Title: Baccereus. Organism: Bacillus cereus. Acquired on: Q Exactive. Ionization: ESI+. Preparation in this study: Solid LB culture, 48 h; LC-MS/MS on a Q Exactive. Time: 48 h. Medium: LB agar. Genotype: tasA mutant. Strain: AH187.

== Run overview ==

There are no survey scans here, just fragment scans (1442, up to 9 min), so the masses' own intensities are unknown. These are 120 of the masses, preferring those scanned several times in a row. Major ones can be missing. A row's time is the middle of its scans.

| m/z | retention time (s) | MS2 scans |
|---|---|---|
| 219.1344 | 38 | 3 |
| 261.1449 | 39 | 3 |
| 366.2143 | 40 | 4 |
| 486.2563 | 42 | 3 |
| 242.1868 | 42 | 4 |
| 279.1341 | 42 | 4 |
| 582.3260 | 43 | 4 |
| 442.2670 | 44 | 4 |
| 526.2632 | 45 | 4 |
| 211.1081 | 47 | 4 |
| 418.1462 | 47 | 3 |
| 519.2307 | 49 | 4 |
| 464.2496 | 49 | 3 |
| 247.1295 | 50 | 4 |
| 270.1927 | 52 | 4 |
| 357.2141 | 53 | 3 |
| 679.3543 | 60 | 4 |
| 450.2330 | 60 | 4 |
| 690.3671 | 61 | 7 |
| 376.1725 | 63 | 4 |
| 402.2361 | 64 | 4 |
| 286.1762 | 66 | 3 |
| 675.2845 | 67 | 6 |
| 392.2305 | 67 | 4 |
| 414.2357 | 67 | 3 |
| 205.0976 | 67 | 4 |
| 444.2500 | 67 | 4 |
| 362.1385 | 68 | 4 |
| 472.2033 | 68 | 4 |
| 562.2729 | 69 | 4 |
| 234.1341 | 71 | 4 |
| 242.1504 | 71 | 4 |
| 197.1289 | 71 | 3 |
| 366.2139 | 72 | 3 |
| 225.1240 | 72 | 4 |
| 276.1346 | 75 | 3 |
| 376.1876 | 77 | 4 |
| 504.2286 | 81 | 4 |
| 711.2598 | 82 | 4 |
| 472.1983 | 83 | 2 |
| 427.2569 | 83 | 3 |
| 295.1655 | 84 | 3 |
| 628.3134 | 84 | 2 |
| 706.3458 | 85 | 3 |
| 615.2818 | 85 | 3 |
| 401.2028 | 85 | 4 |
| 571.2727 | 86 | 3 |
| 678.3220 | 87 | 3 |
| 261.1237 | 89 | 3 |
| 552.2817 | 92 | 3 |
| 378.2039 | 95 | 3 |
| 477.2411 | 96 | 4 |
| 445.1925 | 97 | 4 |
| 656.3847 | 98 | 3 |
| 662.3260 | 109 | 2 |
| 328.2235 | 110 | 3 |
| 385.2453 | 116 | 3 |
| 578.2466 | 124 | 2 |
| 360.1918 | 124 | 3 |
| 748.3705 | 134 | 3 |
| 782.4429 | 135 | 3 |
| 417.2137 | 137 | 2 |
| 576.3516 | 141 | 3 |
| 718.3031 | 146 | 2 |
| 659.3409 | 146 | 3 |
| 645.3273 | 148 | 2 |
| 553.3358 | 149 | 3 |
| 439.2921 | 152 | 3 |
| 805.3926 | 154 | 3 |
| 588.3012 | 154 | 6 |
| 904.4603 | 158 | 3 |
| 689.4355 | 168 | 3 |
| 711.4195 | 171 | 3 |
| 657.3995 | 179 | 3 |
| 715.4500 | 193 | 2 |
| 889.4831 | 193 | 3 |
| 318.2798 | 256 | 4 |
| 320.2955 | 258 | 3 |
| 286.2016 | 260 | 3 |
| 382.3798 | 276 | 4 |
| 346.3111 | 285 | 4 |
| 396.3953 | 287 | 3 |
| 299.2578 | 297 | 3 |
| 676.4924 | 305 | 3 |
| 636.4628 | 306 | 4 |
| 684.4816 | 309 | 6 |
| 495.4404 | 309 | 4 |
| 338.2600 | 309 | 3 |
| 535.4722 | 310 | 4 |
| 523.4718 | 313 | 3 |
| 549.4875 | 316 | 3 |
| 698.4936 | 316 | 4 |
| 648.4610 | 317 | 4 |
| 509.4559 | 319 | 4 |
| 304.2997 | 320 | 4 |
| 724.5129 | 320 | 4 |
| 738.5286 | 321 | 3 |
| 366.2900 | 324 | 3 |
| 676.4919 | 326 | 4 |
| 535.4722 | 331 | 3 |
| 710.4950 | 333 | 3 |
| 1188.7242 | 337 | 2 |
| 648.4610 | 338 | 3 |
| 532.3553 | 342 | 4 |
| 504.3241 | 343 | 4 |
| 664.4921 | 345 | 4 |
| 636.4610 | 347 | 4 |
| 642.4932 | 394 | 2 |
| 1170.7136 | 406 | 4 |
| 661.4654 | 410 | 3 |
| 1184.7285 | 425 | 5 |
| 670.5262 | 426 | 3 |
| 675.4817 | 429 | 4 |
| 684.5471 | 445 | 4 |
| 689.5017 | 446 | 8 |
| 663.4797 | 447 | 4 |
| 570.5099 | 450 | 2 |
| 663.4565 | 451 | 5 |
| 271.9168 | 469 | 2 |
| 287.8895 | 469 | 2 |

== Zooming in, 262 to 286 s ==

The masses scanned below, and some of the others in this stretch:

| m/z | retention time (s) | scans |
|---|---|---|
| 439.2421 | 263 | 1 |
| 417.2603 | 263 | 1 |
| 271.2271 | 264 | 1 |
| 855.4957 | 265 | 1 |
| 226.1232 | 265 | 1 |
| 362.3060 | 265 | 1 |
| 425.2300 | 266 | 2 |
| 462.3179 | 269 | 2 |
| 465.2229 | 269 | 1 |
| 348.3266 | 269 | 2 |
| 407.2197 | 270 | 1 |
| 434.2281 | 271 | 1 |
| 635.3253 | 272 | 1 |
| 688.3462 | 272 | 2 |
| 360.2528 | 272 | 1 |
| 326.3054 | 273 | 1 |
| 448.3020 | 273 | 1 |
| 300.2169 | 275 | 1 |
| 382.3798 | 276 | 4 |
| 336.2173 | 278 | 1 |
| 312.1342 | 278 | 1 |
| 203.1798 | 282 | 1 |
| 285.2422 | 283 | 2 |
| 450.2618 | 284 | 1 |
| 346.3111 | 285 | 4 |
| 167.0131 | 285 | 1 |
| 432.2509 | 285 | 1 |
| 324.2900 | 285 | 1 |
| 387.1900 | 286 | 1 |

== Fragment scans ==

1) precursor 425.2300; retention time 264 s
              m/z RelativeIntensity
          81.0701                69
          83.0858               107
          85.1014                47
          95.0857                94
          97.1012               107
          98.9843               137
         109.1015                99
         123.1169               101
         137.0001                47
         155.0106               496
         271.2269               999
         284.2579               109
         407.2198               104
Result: Tentative composition C19H38O8P+. Likely class: Glycerophospholipids.
Assigned peaks:
81.0701 C6H9+
83.0858 C6H11+
85.1014 C6H13+
95.0857 C7H11+
97.1012 C7H13+
98.9843 H4O4P+
109.1015 C8H13+
123.1169 C9H15+
137.0001 C3H6O4P+
155.0106 C3H8O5P+
271.2269 C16H31O3+
407.2198 C19H36O7P+ (loss of H2O)

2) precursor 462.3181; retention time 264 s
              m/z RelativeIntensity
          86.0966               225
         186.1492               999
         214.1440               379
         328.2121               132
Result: Ion C22H44N3O7+, likely [M+NH4]+ of C22H40N2O7; structure open. Likely class: Peptidomimetics.
Assigned peaks:
86.0966 C5H12N+
186.1492 C10H20NO2+
214.1440 C11H20NO3+
328.2121 C17H30NO5+

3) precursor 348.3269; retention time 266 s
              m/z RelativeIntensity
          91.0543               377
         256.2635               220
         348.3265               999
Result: Composition C23H42NO+; not identified further. Likely class: Benzene and substituted derivatives.
Assigned peaks:
91.0543 C7H7+
256.2635 C16H34NO+ (loss of C7H8)
348.3265 C23H42NO+ precursor

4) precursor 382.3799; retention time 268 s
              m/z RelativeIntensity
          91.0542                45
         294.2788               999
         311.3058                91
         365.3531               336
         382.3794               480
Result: Ion C23H48N3O+, likely [M+H]+ of C23H47N3O; structure open. Likely class: Carboximidic acids and derivatives.
Assigned peaks:
91.0542 C7H7+
294.2788 C19H36NO+ (loss of C4H12N2)
311.3058 C19H39N2O+ (loss of C4H9N)
365.3531 C23H45N2O+ (loss of NH3)
382.3794 C23H48N3O+ precursor

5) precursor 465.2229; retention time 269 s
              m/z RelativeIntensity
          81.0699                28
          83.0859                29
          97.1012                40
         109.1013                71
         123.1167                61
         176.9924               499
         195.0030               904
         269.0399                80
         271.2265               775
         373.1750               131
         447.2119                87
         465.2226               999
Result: Ion C19H39NaO9P+, likely [M+Na]+ of C19H39O9P; structure open. Likely class: Glycerophospholipids.
Assigned peaks:
97.1012 C7H13+
109.1013 C8H13+
123.1167 C9H15+
176.9924 C3H7NaO5P+
195.0030 C3H9NaO6P+
269.0399 C6H15NaO8P+
271.2265 C16H31O3+
373.1750 C16H31NaO6P+ (loss of C3H8O3)
447.2119 C19H37NaO8P+ (loss of H2O)
465.2226 C19H39NaO9P+ precursor

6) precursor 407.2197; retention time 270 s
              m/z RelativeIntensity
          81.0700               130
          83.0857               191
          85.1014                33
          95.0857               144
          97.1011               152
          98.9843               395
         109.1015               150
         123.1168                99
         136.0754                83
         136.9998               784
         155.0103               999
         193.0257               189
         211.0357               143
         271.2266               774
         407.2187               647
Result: Tentatively the lipid LPG 13:0 (C19H39O9P, [M+H-2H2O]+).
Assigned peaks:
81.0700 C6H9+
83.0857 C6H11+
95.0857 C7H11+
97.1011 C7H13+
98.9843 H4O4P+
109.1015 C8H13+
123.1168 C9H15+
136.9998 C3H6O4P+
155.0103 C3H8O5P+
193.0257 C6H10O5P+
271.2266 C16H31O3+
407.2187 C19H36O7P+ precursor

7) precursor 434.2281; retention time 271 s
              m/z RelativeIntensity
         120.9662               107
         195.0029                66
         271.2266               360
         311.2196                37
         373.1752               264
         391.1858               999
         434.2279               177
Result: Likely the lipid LPE 13:0 (C18H38NO7P, [M+Na]+).
Assigned peaks:
195.0029 C3H9NaO6P+
271.2266 C16H31O3+
373.1752 C16H31NaO6P+ (loss of C2H7NO)
391.1858 C16H33NaO7P+ (loss of C2H5N)
434.2279 C18H38NNaO7P+ precursor

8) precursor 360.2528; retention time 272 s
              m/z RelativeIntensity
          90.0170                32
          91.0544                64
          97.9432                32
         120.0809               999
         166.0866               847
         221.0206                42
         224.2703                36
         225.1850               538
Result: Ion C22H34NO3+, likely [M+H]+ of C22H33NO3; structure open. Likely class: Carboxylic acids and derivatives.
Assigned peaks:
91.0544 C7H7+
120.0809 C8H10N+
166.0866 C9H12NO2+
225.1850 C14H25O2+

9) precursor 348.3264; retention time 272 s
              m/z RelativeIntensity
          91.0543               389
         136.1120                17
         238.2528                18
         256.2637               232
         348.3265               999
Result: Composition C23H42NO+; not identified further. Likely class: Benzene and substituted derivatives.
Assigned peaks:
91.0543 C7H7+
136.1120 C9H14N+
238.2528 C16H32N+
256.2637 C16H34NO+ (loss of C7H8)
348.3265 C23H42NO+ precursor

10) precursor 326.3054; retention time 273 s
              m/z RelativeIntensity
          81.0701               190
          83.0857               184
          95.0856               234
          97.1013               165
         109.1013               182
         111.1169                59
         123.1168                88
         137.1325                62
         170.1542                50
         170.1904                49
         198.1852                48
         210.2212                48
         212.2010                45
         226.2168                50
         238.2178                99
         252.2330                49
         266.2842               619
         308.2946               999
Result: Composition C20H40NO2+; not identified further.
Assigned peaks:
81.0701 C6H9+
83.0857 C6H11+
95.0856 C7H11+
97.1013 C7H13+
109.1013 C8H13+
111.1169 C8H15+
123.1168 C9H15+
137.1325 C10H17+
170.1542 C10H20NO+
170.1904 C11H24N+
198.1852 C12H24NO+
210.2212 C14H28N+
212.2010 C13H26NO+
226.2168 C14H28NO+
238.2178 C15H28NO+ (loss of C5H12O)
252.2330 C16H30NO+ (loss of C4H10O)
266.2842 C18H36N+ (loss of C2H4O2)
308.2946 C20H38NO+ (loss of H2O)

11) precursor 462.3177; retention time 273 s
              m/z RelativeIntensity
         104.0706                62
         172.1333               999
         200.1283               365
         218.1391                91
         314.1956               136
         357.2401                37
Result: Ion C22H44N3O7+, likely [M+NH4]+ of C22H40N2O7; structure open. Likely class: Peptidomimetics.
Assigned peaks:
104.0706 C4H10NO2+
172.1333 C9H18NO2+
200.1283 C10H18NO3+
218.1391 C10H20NO4+
314.1956 C16H28NO5+

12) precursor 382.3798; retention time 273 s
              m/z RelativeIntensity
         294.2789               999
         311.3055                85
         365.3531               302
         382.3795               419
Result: Ion C23H48N3O+, likely [M+H]+ of C23H47N3O; structure open. Likely class: Carboximidic acids and derivatives.
Assigned peaks:
294.2789 C19H36NO+ (loss of C4H12N2)
311.3055 C19H39N2O+ (loss of C4H9N)
365.3531 C23H45N2O+ (loss of NH3)
382.3795 C23H48N3O+ precursor

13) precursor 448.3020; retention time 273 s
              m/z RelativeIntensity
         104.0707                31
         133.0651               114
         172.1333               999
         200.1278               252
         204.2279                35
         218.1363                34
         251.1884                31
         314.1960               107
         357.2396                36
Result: Ion C21H42N3O7+, likely [M+NH4]+ of C21H38N2O7; structure open.
Assigned peaks:
133.0651 C9H9O+
172.1333 C9H18NO2+
200.1278 C10H18NO3+
314.1960 C16H28NO5+

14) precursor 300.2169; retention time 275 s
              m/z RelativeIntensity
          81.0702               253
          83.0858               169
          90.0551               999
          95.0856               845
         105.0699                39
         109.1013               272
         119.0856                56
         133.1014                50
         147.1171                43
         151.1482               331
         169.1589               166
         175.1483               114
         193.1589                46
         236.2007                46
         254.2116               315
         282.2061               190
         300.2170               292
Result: Tentatively the lipid FA 13:1;O amide of alanine (C16H29NO4, [M+H]+).
Assigned peaks:
81.0702 C6H9+
83.0858 C6H11+
90.0551 C3H8NO2+
95.0856 C7H11+
109.1013 C8H13+
119.0856 C9H11+
133.1014 C10H13+
147.1171 C11H15+
151.1482 C11H19+
169.1589 C11H21O+
175.1483 C13H19+
193.1589 C13H21O+
236.2007 C15H26NO+ (loss of CH2O2 + H2O)
254.2116 C15H28NO2+ (loss of CH2O2)
282.2061 C16H28NO3+ (loss of H2O)
300.2170 C16H30NO4+ precursor

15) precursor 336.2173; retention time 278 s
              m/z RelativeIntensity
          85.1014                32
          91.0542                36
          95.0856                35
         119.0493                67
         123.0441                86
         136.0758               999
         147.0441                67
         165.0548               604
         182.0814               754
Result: C19H29NO4, seen as [M+H]+. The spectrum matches C10:0 N-Acyl Tyrosine, CCCCCCCCCC(=O)NC(Cc1ccc(O)cc1)C(=O)O (MSI level 2). A positional isomer or stereoisomer could give the same spectrum. Compound class: Organic acids and derivatives > Carboxylic acids and derivatives.
Assigned peaks:
85.1014 C6H13+
91.0542 C7H7+ benzyl/tropylium
95.0856 C7H11+
119.0493 C8H7O+
123.0441 C7H7O2+
136.0758 C8H10NO+ tyrosine immonium
147.0441 C9H7O2+
165.0548 C9H9O3+
182.0814 C9H12NO3+

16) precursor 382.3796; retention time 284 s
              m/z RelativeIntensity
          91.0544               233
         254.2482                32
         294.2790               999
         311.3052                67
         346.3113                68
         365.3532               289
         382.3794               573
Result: Ion C23H48N3O+, likely [M+H]+ of C23H47N3O; structure open. Likely class: Carboximidic acids and derivatives.
Assigned peaks:
91.0544 C7H7+
294.2790 C19H36NO+ (loss of C4H12N2)
311.3052 C19H39N2O+ (loss of C4H9N)
365.3532 C23H45N2O+ (loss of NH3)
382.3794 C23H48N3O+ precursor

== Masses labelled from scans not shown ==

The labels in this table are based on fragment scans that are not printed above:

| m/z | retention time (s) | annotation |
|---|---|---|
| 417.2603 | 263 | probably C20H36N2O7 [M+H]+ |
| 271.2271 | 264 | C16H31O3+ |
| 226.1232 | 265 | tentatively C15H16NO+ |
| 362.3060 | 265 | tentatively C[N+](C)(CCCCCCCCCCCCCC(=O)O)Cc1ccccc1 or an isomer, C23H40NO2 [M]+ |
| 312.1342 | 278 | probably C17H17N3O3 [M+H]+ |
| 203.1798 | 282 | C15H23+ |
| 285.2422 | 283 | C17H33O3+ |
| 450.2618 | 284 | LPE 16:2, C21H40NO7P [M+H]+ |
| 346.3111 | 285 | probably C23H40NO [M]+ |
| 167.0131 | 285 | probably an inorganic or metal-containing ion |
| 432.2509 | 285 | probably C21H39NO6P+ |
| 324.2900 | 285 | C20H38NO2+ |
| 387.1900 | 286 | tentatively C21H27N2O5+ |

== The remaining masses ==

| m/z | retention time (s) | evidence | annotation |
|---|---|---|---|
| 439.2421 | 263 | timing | probably [M+Na]+ of the molecule that gives 417.2603 (C20H36N2O7) |
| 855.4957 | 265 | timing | probably [2M+Na]+ of the molecule that gives 417.2603 (C20H36N2O7) |
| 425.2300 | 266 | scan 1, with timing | probably [M+H-H2O]+ of the molecule that gives 407.2197 (tentatively LPG 13:0), often an added standard |
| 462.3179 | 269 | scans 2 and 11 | probably C22H40N2O7 [M+NH4]+ |
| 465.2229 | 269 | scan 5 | probably C19H39O9P [M+Na]+ |
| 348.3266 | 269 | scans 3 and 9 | C23H42NO+ |
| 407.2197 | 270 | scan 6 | tentatively LPG 13:0, C19H39O9P [M+H-2H2O]+, often an added standard |
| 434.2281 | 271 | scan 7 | likely LPE 13:0, C18H38NO7P [M+Na]+ |
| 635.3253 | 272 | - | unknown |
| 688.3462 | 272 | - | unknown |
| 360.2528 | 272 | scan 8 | probably C22H33NO3 [M+H]+ |
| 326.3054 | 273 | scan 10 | C20H40NO2+ |
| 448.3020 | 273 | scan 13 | probably C21H38N2O7 [M+NH4]+ |
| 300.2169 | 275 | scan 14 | tentatively FA 13:1;O amide of alanine, C16H29NO4 [M+H]+ |
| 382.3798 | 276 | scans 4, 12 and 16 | probably C23H47N3O [M+H]+ |
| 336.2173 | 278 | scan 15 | putatively C10:0 N-Acyl Tyrosine, C19H29NO4 [M+H]+ |

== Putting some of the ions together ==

- At 263 s, 3 masses probably come from one molecule, C20H36N2O7: 417.2603 [M+H]+, 439.2421 [M+Na]+ and 855.4957 [2M+Na]+.
- At 270 s, 2 masses probably come from one molecule, tentatively LPG 13:0 (C19H39O9P), often an added standard: 407.2197 [M+H-2H2O]+ and 425.2300 [M+H-H2O]+.